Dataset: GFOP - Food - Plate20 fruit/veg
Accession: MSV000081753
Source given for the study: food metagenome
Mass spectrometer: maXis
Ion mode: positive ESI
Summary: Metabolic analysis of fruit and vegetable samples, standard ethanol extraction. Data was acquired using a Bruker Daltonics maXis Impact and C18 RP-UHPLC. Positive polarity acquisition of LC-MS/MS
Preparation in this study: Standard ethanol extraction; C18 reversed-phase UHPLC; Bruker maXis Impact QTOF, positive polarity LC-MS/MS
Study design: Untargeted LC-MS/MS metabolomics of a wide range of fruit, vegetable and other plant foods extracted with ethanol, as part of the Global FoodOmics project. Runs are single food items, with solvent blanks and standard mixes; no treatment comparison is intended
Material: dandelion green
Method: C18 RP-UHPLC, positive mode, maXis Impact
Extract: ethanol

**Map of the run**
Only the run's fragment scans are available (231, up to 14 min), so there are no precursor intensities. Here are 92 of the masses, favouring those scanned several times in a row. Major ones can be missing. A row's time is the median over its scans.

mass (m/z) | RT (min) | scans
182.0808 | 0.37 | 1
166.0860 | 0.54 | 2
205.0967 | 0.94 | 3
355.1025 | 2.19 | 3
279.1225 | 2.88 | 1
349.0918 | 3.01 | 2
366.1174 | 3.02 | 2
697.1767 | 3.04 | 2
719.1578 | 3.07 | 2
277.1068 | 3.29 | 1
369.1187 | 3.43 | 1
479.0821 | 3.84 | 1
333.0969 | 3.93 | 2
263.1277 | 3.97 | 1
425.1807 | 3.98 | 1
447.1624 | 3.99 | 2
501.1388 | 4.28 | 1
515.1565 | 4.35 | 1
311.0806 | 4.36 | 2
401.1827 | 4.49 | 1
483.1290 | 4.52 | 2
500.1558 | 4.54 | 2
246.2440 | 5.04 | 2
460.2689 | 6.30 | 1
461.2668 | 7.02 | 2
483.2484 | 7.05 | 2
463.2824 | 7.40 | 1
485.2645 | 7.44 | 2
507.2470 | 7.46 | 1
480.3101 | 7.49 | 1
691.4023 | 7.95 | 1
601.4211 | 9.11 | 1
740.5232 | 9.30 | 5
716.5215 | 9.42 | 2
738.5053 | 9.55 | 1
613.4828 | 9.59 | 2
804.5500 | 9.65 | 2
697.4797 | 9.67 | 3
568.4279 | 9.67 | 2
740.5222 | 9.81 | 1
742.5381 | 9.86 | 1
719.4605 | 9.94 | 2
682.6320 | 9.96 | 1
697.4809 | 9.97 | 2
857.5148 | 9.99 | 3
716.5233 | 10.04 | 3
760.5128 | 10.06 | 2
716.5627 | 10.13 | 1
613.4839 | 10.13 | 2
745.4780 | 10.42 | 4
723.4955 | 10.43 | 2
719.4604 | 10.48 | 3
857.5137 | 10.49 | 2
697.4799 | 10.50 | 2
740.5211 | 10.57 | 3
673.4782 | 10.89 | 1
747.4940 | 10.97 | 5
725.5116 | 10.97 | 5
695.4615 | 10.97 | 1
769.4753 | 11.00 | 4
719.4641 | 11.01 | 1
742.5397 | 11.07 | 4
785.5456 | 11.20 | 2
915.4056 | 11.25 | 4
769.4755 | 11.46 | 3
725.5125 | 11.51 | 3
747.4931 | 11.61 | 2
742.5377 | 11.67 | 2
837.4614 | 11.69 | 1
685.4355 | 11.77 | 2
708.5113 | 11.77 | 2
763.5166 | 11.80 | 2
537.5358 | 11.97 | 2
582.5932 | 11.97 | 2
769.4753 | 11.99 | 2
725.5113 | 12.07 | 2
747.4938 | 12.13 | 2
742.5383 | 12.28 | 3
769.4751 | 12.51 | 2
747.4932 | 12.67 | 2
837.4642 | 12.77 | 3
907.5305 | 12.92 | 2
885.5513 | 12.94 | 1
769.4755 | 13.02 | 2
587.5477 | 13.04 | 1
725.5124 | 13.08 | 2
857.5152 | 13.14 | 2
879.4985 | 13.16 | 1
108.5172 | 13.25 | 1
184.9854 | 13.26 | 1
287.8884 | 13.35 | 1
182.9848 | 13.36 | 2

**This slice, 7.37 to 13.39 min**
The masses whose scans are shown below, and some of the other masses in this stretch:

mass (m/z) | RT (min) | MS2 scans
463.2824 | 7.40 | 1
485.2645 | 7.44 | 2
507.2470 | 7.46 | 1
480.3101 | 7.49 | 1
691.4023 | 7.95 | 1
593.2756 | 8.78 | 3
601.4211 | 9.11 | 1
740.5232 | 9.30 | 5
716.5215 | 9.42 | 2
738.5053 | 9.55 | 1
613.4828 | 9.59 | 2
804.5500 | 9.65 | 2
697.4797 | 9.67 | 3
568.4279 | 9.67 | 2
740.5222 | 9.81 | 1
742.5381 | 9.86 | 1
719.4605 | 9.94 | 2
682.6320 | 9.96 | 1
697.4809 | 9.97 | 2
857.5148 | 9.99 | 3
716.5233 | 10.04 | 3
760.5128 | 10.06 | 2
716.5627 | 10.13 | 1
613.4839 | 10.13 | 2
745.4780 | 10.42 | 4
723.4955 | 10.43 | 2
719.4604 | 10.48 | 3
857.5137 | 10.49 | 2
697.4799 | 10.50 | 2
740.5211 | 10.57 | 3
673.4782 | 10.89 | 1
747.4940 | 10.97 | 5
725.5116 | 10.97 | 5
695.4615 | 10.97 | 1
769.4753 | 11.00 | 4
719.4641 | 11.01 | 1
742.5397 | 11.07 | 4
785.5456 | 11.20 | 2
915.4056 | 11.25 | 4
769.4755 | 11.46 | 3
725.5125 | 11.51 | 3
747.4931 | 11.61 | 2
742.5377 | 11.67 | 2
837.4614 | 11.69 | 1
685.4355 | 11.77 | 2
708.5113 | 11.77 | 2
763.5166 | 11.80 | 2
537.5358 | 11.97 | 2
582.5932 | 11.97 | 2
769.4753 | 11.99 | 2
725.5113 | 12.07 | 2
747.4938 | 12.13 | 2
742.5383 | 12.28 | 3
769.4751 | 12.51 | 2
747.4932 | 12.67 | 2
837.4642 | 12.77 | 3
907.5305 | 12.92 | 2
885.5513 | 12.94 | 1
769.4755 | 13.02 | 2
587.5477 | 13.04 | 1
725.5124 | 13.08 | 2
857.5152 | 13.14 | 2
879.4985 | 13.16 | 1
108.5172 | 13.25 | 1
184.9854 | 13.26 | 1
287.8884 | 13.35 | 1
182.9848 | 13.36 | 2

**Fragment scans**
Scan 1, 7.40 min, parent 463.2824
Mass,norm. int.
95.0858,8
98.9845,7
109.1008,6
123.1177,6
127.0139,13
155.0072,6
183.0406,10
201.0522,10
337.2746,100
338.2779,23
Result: [M+H]+ of C23H43O7P; a weak lead is CCCCCC=CCC=CCCCCCCCC(=O)OCC(O)COP(=O)(O)OCC or something close to it. (p = 0.52). Class: Glycerophospholipids.
Peak formulas, by exact mass:
- 337.2746 C21H37O3+
- 201.0522 C5H14O6P+
- 183.0406 C5H12O5P+
- 123.1177 C9H15+
- 109.1008 C8H13+
- 98.9845 H4O4P+
- 95.0858 C7H11+
Candidates for C23H43O7P [M+H]+, with the chance of each:
- 0.41 CCCCCC=CCC=CCCCCCCCC(=O)OCC(O)COP(=O)(O)OCC
- 0.05 CCCCCC=CCC=CCCCCCCCC(=O)OC(CO)COP(=O)(O)OCC (in silico)
- 0.54 none of these

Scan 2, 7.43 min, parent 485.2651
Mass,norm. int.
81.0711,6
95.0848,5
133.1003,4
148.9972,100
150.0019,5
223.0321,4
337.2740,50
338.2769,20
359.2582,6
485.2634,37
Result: Appears at about the same time as scan 1, and the two masses fit one molecule, C23H43O7P, as [M+H]+ there and [M+Na]+ here. [M+Na]+ of C23H43O7P; a weak lead is CCCCCC=CCC=CCCCCCCCC(=O)OCC(O)COP(=O)(O)OCC or something close to it. (p = 0.52). Class: Glycerophospholipids.
Peak formulas, by exact mass:
- 485.2634 C23H43NaO7P+ precursor
- 337.2740 C21H37O3+
- 148.9972 C2H7NaO4P+
- 95.0848 C7H11+
Candidates for C23H43O7P [M+Na]+, with the chance of each:
- 0.35 CCCCCC=CCC=CCCCCCCCC(=O)OCC(O)COP(=O)(O)OCC
- 0.07 CCCCCC=CCC=CCCCCCCCC(=O)OCC(O)COP(=O)(OC)OC (in silico)
- 0.58 none of these

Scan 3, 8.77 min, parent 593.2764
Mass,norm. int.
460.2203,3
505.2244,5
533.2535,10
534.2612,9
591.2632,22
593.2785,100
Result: Ion formula probably C35H37N4O5+.

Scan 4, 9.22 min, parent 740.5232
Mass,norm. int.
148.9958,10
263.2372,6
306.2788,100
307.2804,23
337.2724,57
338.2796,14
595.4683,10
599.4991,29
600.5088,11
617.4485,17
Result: [M+H]+ of C41H74NO8P; a weak lead is LNAPE 18:2/N-18:2, CCCCCC=CCC=CCCCCCCCC(=O)NCCOP(=O)(O)OCC(O)COC(=O)CCCCCCCC=CCC=CCCCCC or something close to it. (p = 0.64).
Peak formulas, by exact mass:
- 600.5088 C35H71NO4P+
- 599.4991 C39H67O4+
- 338.2796 C17H41NO3P+
- 337.2724 C21H37O3+
- 306.2788 C20H36NO+
- 263.2372 C18H31O+

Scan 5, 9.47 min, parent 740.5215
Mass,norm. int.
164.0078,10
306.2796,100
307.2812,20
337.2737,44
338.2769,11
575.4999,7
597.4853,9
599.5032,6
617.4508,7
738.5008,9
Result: [M+H]+ of C41H74NO8P; probably LNAPE 18:2/N-18:2, CCCCCC=CCC=CCCCCCCCC(=O)NCCOP(=O)(O)OCC(O)COC(=O)CCCCCCCC=CCC=CCCCCC or a near isomer. (p = 0.70).
Peak formulas, by exact mass:
- 617.4508 C34H66O7P+
- 599.5032 C39H67O4+
- 575.4999 C37H67O4+
- 337.2737 C21H37O3+
- 306.2796 C20H36NO+

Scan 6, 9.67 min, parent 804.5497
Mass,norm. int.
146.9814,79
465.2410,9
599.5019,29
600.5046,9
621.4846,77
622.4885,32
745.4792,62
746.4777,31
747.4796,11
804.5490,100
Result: A weak lead: PC 36:4, C44H80NO8P, [M+Na]+. (p = 0.59).
Peak formulas, by exact mass:
- 804.5490 C44H80NNaO8P+ precursor
- 745.4792 C41H71NaO8P+ (C3H9N lost)
- 465.2410 C25H38O6P+
- 146.9814 C2H5NaO4P+

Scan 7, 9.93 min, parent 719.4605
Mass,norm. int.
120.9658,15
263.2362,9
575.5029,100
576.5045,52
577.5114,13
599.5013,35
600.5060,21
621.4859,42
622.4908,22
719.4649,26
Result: Ion formula probably C39H69NaO8P+. (p = 0.64).
Peak formulas, by exact mass:
- 719.4649 C39H69NaO8P+ precursor
- 622.4908 C39H67NaO4+•
- 621.4859 C39H66NaO4+ (H3PO4 lost)
- 599.5013 C37H68NaO4+
- 263.2362 C18H31O+

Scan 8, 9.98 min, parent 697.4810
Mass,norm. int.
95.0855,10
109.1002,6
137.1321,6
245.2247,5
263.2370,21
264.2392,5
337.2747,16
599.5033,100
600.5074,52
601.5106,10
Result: A weak lead: PA 36:4, C39H69O8P, [M+H]+. (p = 0.52).
Peak formulas, by exact mass:
- 600.5074 C39H68O4+•
- 599.5033 C39H67O4+ (H3PO4 lost)
- 337.2747 C21H37O3+
- 263.2370 C18H31O+
- 245.2247 C18H29+
- 137.1321 C10H17+
- 109.1002 C8H13+
- 95.0855 C7H11+

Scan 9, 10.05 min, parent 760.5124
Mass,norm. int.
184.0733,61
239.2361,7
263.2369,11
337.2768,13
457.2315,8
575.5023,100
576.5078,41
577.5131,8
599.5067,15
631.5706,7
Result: phosphatidylserine; PS 34:2; C40H74NO10P; [M+H]+.
Peak formulas, by exact mass:
- 599.5067 C39H67O4+
- 575.5023 C37H67O4+
- 457.2315 C23H38O7P+
- 337.2768 C24H35N+•
- 263.2369 C18H31O+
- 239.2361 C16H31O+

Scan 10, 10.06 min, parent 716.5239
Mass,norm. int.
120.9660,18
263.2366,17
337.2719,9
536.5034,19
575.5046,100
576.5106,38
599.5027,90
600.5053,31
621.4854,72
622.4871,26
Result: Fragments are those of a phosphatidylethanolamine. Mass fits PE 34:2, C39H74NO8P, as [M+H]+.
Peak formulas, by exact mass:
- 621.4854 C34H70O7P+ (C5H5NO lost)
- 575.5046 C37H67O4+
- 536.5034 C34H66NO3+
- 337.2719 C21H37O3+
- 263.2366 C18H31O+

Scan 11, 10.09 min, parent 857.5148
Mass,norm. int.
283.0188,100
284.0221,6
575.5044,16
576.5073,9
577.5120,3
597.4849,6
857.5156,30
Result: C43H79NaO13P+; most likely C43H79O13P as [M+Na]+. No structure assigned. (p = 0.99)

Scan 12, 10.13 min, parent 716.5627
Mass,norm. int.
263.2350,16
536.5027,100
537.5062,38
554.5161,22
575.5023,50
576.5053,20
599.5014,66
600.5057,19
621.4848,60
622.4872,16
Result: C40H78NO9+; most likely C40H77NO9 as [M+H]+. No structure assigned. (p = 0.92). Class: Sphingolipids.
Peak formulas, by exact mass:
- 599.5014 C39H67O4+
- 575.5023 C37H67O4+
- 554.5161 C34H68NO4+
- 536.5027 C34H66NO3+
- 263.2350 C18H31O+

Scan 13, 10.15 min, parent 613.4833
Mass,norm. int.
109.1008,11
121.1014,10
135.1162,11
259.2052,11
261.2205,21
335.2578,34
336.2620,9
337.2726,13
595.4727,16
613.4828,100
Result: The ion is C39H65O5+. (p = 1.00).
Peak formulas, by exact mass:
- 613.4828 C39H65O5+ precursor
- 595.4727 C39H63O4+ (H2O lost)
- 337.2726 C21H37O3+
- 335.2578 C21H35O3+
- 261.2205 C18H29O+
- 259.2052 C18H27O+
- 135.1162 C10H15+
- 121.1014 C9H13+
- 109.1008 C8H13+

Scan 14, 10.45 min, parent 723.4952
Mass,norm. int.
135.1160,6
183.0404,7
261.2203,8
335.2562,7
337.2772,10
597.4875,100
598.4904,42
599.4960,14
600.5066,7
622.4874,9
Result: C41H72O8P+; most likely C41H71O8P as [M+H]+. No structure assigned. (p = 0.98).
Peak formulas, by exact mass:
- 335.2562 C21H35O3+
- 261.2203 C18H29O+
- 183.0404 C5H12O5P+
- 135.1160 C10H15+

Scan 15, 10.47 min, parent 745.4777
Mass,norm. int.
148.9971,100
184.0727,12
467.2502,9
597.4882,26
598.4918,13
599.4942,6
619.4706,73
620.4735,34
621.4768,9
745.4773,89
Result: Elutes with scan 14, and together they fit one molecule, C41H71O8P, as [M+H]+ there and [M+Na]+ here. That would make the ion C41H71NaO8P+.
Peak formulas, by exact mass:
- 745.4773 C41H71NaO8P+ precursor
- 467.2502 C23H41NaO6P+
- 148.9971 C2H7NaO4P+

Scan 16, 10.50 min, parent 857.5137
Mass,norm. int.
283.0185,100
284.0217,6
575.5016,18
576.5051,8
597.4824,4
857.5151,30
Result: C43H79NaO13P+; most likely C43H79O13P as [M+Na]+. No structure assigned. (p = 0.99). Class: Glycerophospholipids.
Peak formulas, by exact mass:
- 857.5151 C43H79NaO13P+ precursor
- 283.0185 C6H13NaO9P+

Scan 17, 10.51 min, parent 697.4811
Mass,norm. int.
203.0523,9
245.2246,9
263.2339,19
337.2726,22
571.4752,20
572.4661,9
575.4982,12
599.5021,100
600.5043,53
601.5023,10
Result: A weak lead: PA 36:4, C39H69O8P, [M+H]+. (p = 0.58).
Peak formulas, by exact mass:
- 599.5021 C39H67O4+ (H3PO4 lost)
- 571.4752 C37H63O4+
- 337.2726 C21H37O3+
- 245.2246 C18H29+

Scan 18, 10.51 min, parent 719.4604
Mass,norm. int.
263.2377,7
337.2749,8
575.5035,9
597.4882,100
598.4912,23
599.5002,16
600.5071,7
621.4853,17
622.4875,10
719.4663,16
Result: Elutes with scan 17, and together they fit one molecule, C39H69O8P, as [M+H]+ there and [M+Na]+ here. So this ion is probably C39H69NaO8P+.
Peak formulas, by exact mass:
- 719.4663 C39H69NaO8P+ precursor
- 621.4853 C39H66NaO4+ (H3PO4 lost)
- 599.5002 C37H68NaO4+
- 597.4882 C37H66NaO4+
- 337.2749 C21H37O3+
- 263.2377 C18H31O+

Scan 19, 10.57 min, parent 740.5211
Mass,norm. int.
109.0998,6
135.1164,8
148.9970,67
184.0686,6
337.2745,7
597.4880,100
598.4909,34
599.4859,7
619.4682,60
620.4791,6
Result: Ion formula probably C41H75NO8P+. (p = 0.88).
Peak formulas, by exact mass:
- 620.4791 C37H67NO4P+
- 619.4682 C34H68O7P+
- 337.2745 C21H37O3+
- 135.1164 C10H15+
- 109.0998 C8H13+

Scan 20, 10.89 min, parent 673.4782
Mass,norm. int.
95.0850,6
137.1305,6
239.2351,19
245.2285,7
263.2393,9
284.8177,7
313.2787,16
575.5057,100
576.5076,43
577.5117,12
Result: C37H70O8P+; most likely C37H69O8P as [M+H]+. No structure assigned. (p = 0.98).
Peak formulas, by exact mass:
- 575.5057 C37H67O4+ (H3PO4 lost)
- 239.2351 C16H31O+
- 95.0850 C7H11+

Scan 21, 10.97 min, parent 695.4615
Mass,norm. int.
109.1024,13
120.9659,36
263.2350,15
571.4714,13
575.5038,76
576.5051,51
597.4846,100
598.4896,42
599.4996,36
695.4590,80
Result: Appears at about the same time as scan 20, and the two masses fit one molecule, C37H69O8P, as [M+H]+ there and [M+Na]+ here. The ion is then C37H69NaO8P+.
Peak formulas, by exact mass:
- 695.4590 C37H69NaO8P+ precursor
- 599.4996 C37H68NaO4+ (HO4P lost)
- 597.4846 C37H66NaO4+ (H3PO4 lost)
- 575.5038 C35H68NaO4+
- 571.4714 C35H64NaO4+

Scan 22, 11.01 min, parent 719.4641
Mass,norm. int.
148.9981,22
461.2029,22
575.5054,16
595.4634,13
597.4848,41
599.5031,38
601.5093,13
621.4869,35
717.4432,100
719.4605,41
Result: The ion is C39H69NaO8P+. (p = 0.90).
Peak formulas, by exact mass:
- 719.4605 C39H69NaO8P+ precursor
- 621.4869 C39H66NaO4+ (H3PO4 lost)
- 599.5031 C37H68NaO4+
- 597.4848 C37H66NaO4+
- 575.5054 C37H67O4+
- 461.2029 C23H35NaO6P+
- 148.9981 C2H7NaO4P+

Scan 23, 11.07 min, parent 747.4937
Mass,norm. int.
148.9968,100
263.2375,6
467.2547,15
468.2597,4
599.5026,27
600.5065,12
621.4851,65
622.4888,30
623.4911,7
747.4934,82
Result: C41H73NaO8P+; most likely C41H73O8P as [M+Na]+. No structure assigned. (p = 0.99). Class: Glycerophospholipids.
Peak formulas, by exact mass:
- 747.4934 C41H73NaO8P+ precursor
- 263.2375 C18H31O+
- 148.9968 C2H7NaO4P+

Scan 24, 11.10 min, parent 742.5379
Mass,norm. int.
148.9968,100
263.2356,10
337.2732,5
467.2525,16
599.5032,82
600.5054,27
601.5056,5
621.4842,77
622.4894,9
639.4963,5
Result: The ion is C41H77NO8P+. (p = 0.91).
Peak formulas, by exact mass:
- 621.4842 C34H70O7P+
- 599.5032 C39H67O4+
- 337.2732 C21H37O3+
- 263.2356 C18H31O+

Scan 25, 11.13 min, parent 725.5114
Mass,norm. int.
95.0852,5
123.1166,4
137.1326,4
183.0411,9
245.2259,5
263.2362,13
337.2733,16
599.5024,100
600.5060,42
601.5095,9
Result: Appears at about the same time as scan 23, and the two masses fit one molecule, C41H73O8P, as [M+Na]+ there and [M+H]+ here. So this ion is probably C41H74O8P+.
Peak formulas, by exact mass:
- 599.5024 C39H67O4+
- 337.2733 C21H37O3+
- 263.2362 C18H31O+
- 245.2259 C18H29+
- 183.0411 C5H12O5P+
- 95.0852 C7H11+

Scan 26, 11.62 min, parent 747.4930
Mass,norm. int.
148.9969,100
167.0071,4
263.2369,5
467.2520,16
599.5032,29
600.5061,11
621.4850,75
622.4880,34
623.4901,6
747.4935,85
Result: C41H73NaO8P+; most likely C41H73O8P as [M+Na]+. No structure assigned. (p = 0.99).
Peak formulas, by exact mass:
- 747.4935 C41H73NaO8P+ precursor
- 263.2369 C18H31O+
- 167.0071 C2H9NaO5P+
- 148.9969 C2H7NaO4P+

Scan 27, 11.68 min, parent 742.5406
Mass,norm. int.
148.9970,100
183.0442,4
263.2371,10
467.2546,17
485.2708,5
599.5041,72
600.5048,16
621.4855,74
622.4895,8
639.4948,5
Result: Comes out with scan 26, and together they fit one molecule, C41H73O8P, as [M+Na]+ there and [M+NH4]+ here. So this ion is probably C41H77NO8P+.
Peak formulas, by exact mass:
- 621.4855 C34H70O7P+
- 599.5041 C39H67O4+
- 263.2371 C18H31O+
- 183.0442 C12H7O2+

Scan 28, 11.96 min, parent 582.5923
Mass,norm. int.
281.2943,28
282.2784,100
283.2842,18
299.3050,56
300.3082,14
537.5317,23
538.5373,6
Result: [M+NH4]+ of C36H72N2O2; probably N-[2-(hexadecanoylamino)ethyl]octadecanamide, CCCCCCCCCCCCCCCCCC(=O)NCCNC(=O)CCCCCCCCCCCCCCC or a near isomer. (p = 0.74).
Peak formulas, by exact mass:
- 537.5317 C34H69N2O2+ (C2H7N lost)
- 299.3050 C18H39N2O+
- 282.2784 C18H36NO+
- 281.2943 C18H37N2+

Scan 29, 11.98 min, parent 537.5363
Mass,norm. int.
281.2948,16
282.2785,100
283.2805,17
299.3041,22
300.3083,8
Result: [M+H]+ of C34H68N2O2; a weak lead is N-[2-(hexadecanoylamino)ethyl]hexadecanamide, CCCCCCCCCCCCCCCC(=O)NCCNC(=O)CCCCCCCCCCCCCCC or something close to it. (p = 0.68).
Peak formulas, by exact mass:
- 299.3041 C18H39N2O+
- 282.2785 C18H36NO+
- 281.2948 C18H37N2+

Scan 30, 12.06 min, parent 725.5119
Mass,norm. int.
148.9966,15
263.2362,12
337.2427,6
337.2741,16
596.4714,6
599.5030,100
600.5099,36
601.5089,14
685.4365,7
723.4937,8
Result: C41H74O8P+; most likely C41H73O8P as [M+H]+. No structure assigned. (p = 0.95).
Peak formulas, by exact mass:
- 600.5099 C39H68O4+•
- 599.5030 C39H67O4+
- 337.2741 C21H37O3+
- 263.2362 C18H31O+

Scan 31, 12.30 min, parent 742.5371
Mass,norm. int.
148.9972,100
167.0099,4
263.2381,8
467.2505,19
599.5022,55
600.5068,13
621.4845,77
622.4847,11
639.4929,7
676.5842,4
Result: The ion is C41H77NO8P+. (p = 0.91).
Peak formulas, by exact mass:
- 622.4847 C40H64NO4+
- 621.4845 C34H70O7P+
- 599.5022 C39H67O4+
- 263.2381 C18H31O+
- 167.0099 C4H8O5P+

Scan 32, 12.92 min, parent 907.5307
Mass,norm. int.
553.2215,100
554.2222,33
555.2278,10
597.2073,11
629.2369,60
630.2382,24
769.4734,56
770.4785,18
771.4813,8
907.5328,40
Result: Ion formula probably C55H72N4NaO6+. (p = 0.72).
Peak formulas, by exact mass:
- 907.5328 C55H72N4NaO6+ precursor
- 597.2073 C34H30N4NaO5+
Candidates for C55H72N4O6 [M+Na]+, with the chance of each:
- 0.23 Pheophytin-b, C=Cc1c(C)c2cc3nc(c4c5[nH]c(cc6nc(cc1[nH]2)C(C=O)=C6CC)c(C)c5C(=O)C4C(=O)OC)C(CCC(=O)OCC=C(C)CCCC(C)CCCC(C)CCCC(C)C)C3C
- 0.04 C=CC1=C(C)C2=NC1=CC1=NC(=CC3=NC4=C(C5=NC(=C2)C(C)C5CC(O)C(=O)OCC=C(C)CCCC(C)CCCC(C)CCCC(C)C)C(C(=O)OC)C(=O)C4=C3C)C(CC)=C1C
- 0.73 none of these

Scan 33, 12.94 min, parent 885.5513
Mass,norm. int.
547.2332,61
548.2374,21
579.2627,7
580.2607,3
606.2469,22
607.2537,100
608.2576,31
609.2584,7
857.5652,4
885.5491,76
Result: C55H73N4O6+; most likely C55H72N4O6 as [M+H]+. No structure assigned. (p = 0.90).
Peak formulas, by exact mass:
- 885.5491 C55H73N4O6+ precursor
- 607.2537 C35H35N4O6+
- 606.2469 C35H34N4O6+•
- 579.2627 C34H35N4O5+
- 547.2332 C33H31N4O4+

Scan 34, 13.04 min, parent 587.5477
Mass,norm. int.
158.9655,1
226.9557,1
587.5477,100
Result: Reads as inorganic or metal-containing ion. A better scan would help confirm this. (p = 0.78)

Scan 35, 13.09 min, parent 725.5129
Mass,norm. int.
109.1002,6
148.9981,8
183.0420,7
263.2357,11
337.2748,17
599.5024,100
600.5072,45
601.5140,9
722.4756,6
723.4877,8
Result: C41H74O8P+; most likely C41H73O8P as [M+H]+. No structure assigned. (p = 0.97).
Peak formulas, by exact mass:
- 599.5024 C39H67O4+
- 337.2748 C21H37O3+
- 263.2357 C18H31O+
- 183.0420 C5H12O5P+
- 109.1002 C8H13+

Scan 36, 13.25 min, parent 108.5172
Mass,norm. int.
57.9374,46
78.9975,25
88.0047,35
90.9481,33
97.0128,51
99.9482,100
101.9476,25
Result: Reads as inorganic or metal-containing ion. A better scan would help confirm this. (p = 0.76)

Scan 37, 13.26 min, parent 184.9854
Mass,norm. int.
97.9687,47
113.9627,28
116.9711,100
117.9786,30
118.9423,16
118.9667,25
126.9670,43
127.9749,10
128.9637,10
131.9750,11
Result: Reads as inorganic or metal-containing ion. (p = 0.80)

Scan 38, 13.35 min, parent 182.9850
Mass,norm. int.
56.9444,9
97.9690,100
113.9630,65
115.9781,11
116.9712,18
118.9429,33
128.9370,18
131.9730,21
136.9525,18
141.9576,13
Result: Reads as inorganic or metal-containing ion. (p = 0.80)

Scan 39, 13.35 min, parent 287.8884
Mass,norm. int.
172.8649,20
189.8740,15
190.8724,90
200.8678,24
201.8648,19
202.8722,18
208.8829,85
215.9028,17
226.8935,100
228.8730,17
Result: Reads as inorganic or metal-containing ion. (p = 0.80)

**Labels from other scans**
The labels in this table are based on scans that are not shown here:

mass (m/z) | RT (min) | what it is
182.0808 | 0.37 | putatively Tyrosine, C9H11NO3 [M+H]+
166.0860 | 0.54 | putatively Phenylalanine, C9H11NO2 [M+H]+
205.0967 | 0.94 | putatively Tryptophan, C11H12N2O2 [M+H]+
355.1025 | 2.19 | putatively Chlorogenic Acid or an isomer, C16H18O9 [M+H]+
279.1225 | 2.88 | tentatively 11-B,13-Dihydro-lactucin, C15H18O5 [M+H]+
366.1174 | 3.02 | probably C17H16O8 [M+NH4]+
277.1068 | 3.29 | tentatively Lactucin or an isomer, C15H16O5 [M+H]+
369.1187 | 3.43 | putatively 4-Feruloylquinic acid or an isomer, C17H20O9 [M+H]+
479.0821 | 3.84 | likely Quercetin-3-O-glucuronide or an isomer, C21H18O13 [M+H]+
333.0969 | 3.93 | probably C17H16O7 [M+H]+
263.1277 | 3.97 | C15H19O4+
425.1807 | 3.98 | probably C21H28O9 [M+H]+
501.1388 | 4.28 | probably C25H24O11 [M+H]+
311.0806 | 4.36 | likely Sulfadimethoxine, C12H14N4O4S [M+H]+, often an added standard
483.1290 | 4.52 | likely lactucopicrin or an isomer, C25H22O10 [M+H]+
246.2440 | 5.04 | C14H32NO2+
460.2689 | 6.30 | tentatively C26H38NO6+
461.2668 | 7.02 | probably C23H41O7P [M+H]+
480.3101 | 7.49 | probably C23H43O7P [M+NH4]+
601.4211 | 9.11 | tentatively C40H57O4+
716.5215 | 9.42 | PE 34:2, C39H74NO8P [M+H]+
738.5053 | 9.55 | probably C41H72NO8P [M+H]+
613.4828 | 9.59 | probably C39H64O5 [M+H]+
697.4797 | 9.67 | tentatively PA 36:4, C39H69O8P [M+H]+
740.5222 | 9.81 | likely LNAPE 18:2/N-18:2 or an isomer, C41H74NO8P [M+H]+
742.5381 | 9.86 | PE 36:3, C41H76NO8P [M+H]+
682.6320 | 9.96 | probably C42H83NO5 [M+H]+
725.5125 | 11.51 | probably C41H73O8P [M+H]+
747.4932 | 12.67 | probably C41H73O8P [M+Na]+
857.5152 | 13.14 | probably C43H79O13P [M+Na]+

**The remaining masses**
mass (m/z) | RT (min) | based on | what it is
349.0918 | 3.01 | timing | probably [M+H]+ of the molecule that gives 366.1174 (C17H16O8)
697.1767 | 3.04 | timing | probably [2M+H]+ of the molecule that gives 366.1174 (C17H16O8)
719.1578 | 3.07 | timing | probably [2M+Na]+ of the molecule that gives 366.1174 (C17H16O8)
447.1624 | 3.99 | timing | probably [M+Na]+ of the molecule that gives 425.1807 (C21H28O9)
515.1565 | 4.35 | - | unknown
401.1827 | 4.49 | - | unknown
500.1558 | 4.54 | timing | probably [M+NH4]+ of the molecule that gives 483.1290 (likely lactucopicrin or an isomer)
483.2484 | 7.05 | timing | probably [M+Na]+ of the molecule that gives 461.2668 (C23H41O7P)
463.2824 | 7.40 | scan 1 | tentatively CCCCCC=CCC=CCCCCCCCC(=O)OCC(O)COP(=O)(O)OCC or an isomer, C23H43O7P [M+H]+
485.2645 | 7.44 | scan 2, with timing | probably [M+Na]+ of the molecule that gives 463.2824 (tentatively CCCCCC=CCC=CCCCCCCCC(=O)OCC(O)COP(=O)(O)OCC or an isomer)
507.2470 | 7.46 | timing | probably [M+2Na-H]+ of the molecule that gives 463.2824 (tentatively CCCCCC=CCC=CCCCCCCCC(=O)OCC(O)COP(=O)(O)OCC or an isomer)
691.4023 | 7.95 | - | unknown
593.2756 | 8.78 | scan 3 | tentatively C35H37N4O5+
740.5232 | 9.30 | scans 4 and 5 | likely LNAPE 18:2/N-18:2 or an isomer, C41H74NO8P [M+H]+
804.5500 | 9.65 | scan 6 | tentatively PC 36:4, C44H80NO8P [M+Na]+
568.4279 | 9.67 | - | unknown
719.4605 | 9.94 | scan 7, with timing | probably [M+Na]+ of the molecule that gives 697.4809 (tentatively PA 36:4)
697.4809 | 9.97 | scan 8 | tentatively PA 36:4, C39H69O8P [M+H]+
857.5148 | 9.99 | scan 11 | probably C43H79O13P [M+Na]+
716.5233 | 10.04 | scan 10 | PE 34:2, C39H74NO8P [M+H]+
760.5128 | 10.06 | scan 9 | PS 34:2, C40H74NO10P [M+H]+
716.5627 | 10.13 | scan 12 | probably C40H77NO9 [M+H]+
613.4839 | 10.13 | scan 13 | C39H65O5+
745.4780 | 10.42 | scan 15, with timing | probably [M+Na]+ of the molecule that gives 723.4955 (C41H71O8P)
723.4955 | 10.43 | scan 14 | probably C41H71O8P [M+H]+
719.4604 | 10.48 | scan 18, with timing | probably [M+Na]+ of the molecule that gives 697.4799 (tentatively PA 36:4)
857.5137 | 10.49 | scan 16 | probably C43H79O13P [M+Na]+
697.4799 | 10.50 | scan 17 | tentatively PA 36:4, C39H69O8P [M+H]+
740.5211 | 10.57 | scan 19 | tentatively C41H75NO8P+
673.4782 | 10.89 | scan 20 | probably C37H69O8P [M+H]+
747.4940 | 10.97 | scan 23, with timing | probably [M+Na]+ of the molecule that gives 725.5116 (C41H73O8P)
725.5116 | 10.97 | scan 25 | probably C41H73O8P [M+H]+
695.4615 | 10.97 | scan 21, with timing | probably [M+Na]+ of the molecule that gives 673.4782 (C37H69O8P)
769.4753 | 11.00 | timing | probably [M+2Na-H]+ of the molecule that gives 725.5116 (C41H73O8P)
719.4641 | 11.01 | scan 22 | C39H69NaO8P+
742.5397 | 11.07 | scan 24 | C41H77NO8P+
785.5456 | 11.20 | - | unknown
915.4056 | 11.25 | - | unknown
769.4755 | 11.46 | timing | probably [M+2Na-H]+ of the molecule that gives 725.5125 (C41H73O8P)
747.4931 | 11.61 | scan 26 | probably C41H73O8P [M+Na]+
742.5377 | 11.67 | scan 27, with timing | probably [M+NH4]+ of the molecule that gives 747.4931 (C41H73O8P)
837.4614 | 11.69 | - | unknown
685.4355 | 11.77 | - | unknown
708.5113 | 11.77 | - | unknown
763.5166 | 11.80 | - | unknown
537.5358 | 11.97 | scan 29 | tentatively N-[2-(hexadecanoylamino)ethyl]hexadecanamide or an isomer, C34H68N2O2 [M+H]+, usually a lab contaminant
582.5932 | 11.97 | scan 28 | likely N-[2-(hexadecanoylamino)ethyl]octadecanamide or an isomer, C36H72N2O2 [M+NH4]+, usually a lab contaminant
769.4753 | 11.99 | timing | probably [M+2Na-H]+ of the molecule that gives 725.5113 (C41H73O8P)
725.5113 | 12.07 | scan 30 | probably C41H73O8P [M+H]+
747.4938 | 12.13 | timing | probably [M+Na]+ of the molecule that gives 725.5113 (C41H73O8P)
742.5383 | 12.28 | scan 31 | C41H77NO8P+
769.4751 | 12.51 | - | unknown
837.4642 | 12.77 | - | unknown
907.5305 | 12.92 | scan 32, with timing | probably [M+Na]+ of the molecule that gives 885.5513 (C55H72N4O6)
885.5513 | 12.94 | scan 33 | probably C55H72N4O6 [M+H]+
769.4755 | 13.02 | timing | probably [M+2Na-H]+ of the molecule that gives 725.5124 (C41H73O8P)
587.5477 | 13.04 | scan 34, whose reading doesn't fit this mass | unknown
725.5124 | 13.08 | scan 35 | probably C41H73O8P [M+H]+
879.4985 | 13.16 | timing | probably [M+2Na-H]+ of the molecule that gives 857.5152 (C43H79O13P)
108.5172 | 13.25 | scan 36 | probably an inorganic or metal-containing ion
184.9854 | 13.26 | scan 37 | probably an inorganic or metal-containing ion
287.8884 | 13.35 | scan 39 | probably an inorganic or metal-containing ion
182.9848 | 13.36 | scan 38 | probably an inorganic or metal-containing ion

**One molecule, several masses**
- At 3.02 min, 4 masses probably come from one molecule, C17H16O8: 366.1174 [M+NH4]+, 349.0918 [M+H]+, 697.1767 [2M+H]+ and 719.1578 [2M+Na]+.
- At 3.98 min, 2 masses probably come from one molecule, C21H28O9: 425.1807 [M+H]+ and 447.1624 [M+Na]+.
- At 4.52 min, 2 masses probably come from one molecule, likely lactucopicrin or an isomer (C25H22O10): 483.1290 [M+H]+ and 500.1558 [M+NH4]+.
- At 7.02 min, 2 masses probably come from one molecule, C23H41O7P: 461.2668 [M+H]+ and 483.2484 [M+Na]+.
- At 7.40 min, 3 masses probably come from one molecule, tentatively CCCCCC=CCC=CCCCCCCCC(=O)OCC(O)COP(=O)(O)OCC or an isomer (C23H43O7P): 463.2824 [M+H]+, 485.2645 [M+Na]+ and 507.2470 [M+2Na-H]+.
- At 9.97 min, 2 masses probably come from one molecule, tentatively PA 36:4 (C39H69O8P): 697.4809 [M+H]+ and 719.4605 [M+Na]+.
- At 10.43 min, 2 masses probably come from one molecule, C41H71O8P: 723.4955 [M+H]+ and 745.4780 [M+Na]+.
- At 10.50 min, 2 masses probably come from one molecule, tentatively PA 36:4 (C39H69O8P): 697.4799 [M+H]+ and 719.4604 [M+Na]+.
- At 10.89 min, 2 masses probably come from one molecule, C37H69O8P: 673.4782 [M+H]+ and 695.4615 [M+Na]+.
- At 10.97 min, 3 masses probably come from one molecule, C41H73O8P: 725.5116 [M+H]+, 747.4940 [M+Na]+ and 769.4753 [M+2Na-H]+.
- At 11.51 min, 2 masses probably come from one molecule, C41H73O8P: 725.5125 [M+H]+ and 769.4755 [M+2Na-H]+.
- At 11.61 min, 2 masses probably come from one molecule, C41H73O8P: 747.4931 [M+Na]+ and 742.5377 [M+NH4]+.
- At 12.07 min, 3 masses probably come from one molecule, C41H73O8P: 725.5113 [M+H]+, 747.4938 [M+Na]+ and 769.4753 [M+2Na-H]+.
- At 12.94 min, 2 masses probably come from one molecule, C55H72N4O6: 885.5513 [M+H]+ and 907.5305 [M+Na]+.
- At 13.08 min, 2 masses probably come from one molecule, C41H73O8P: 725.5124 [M+H]+ and 769.4755 [M+2Na-H]+.
- At 13.14 min, 2 masses probably come from one molecule, C43H79O13P: 857.5152 [M+Na]+ and 879.4985 [M+2Na-H]+.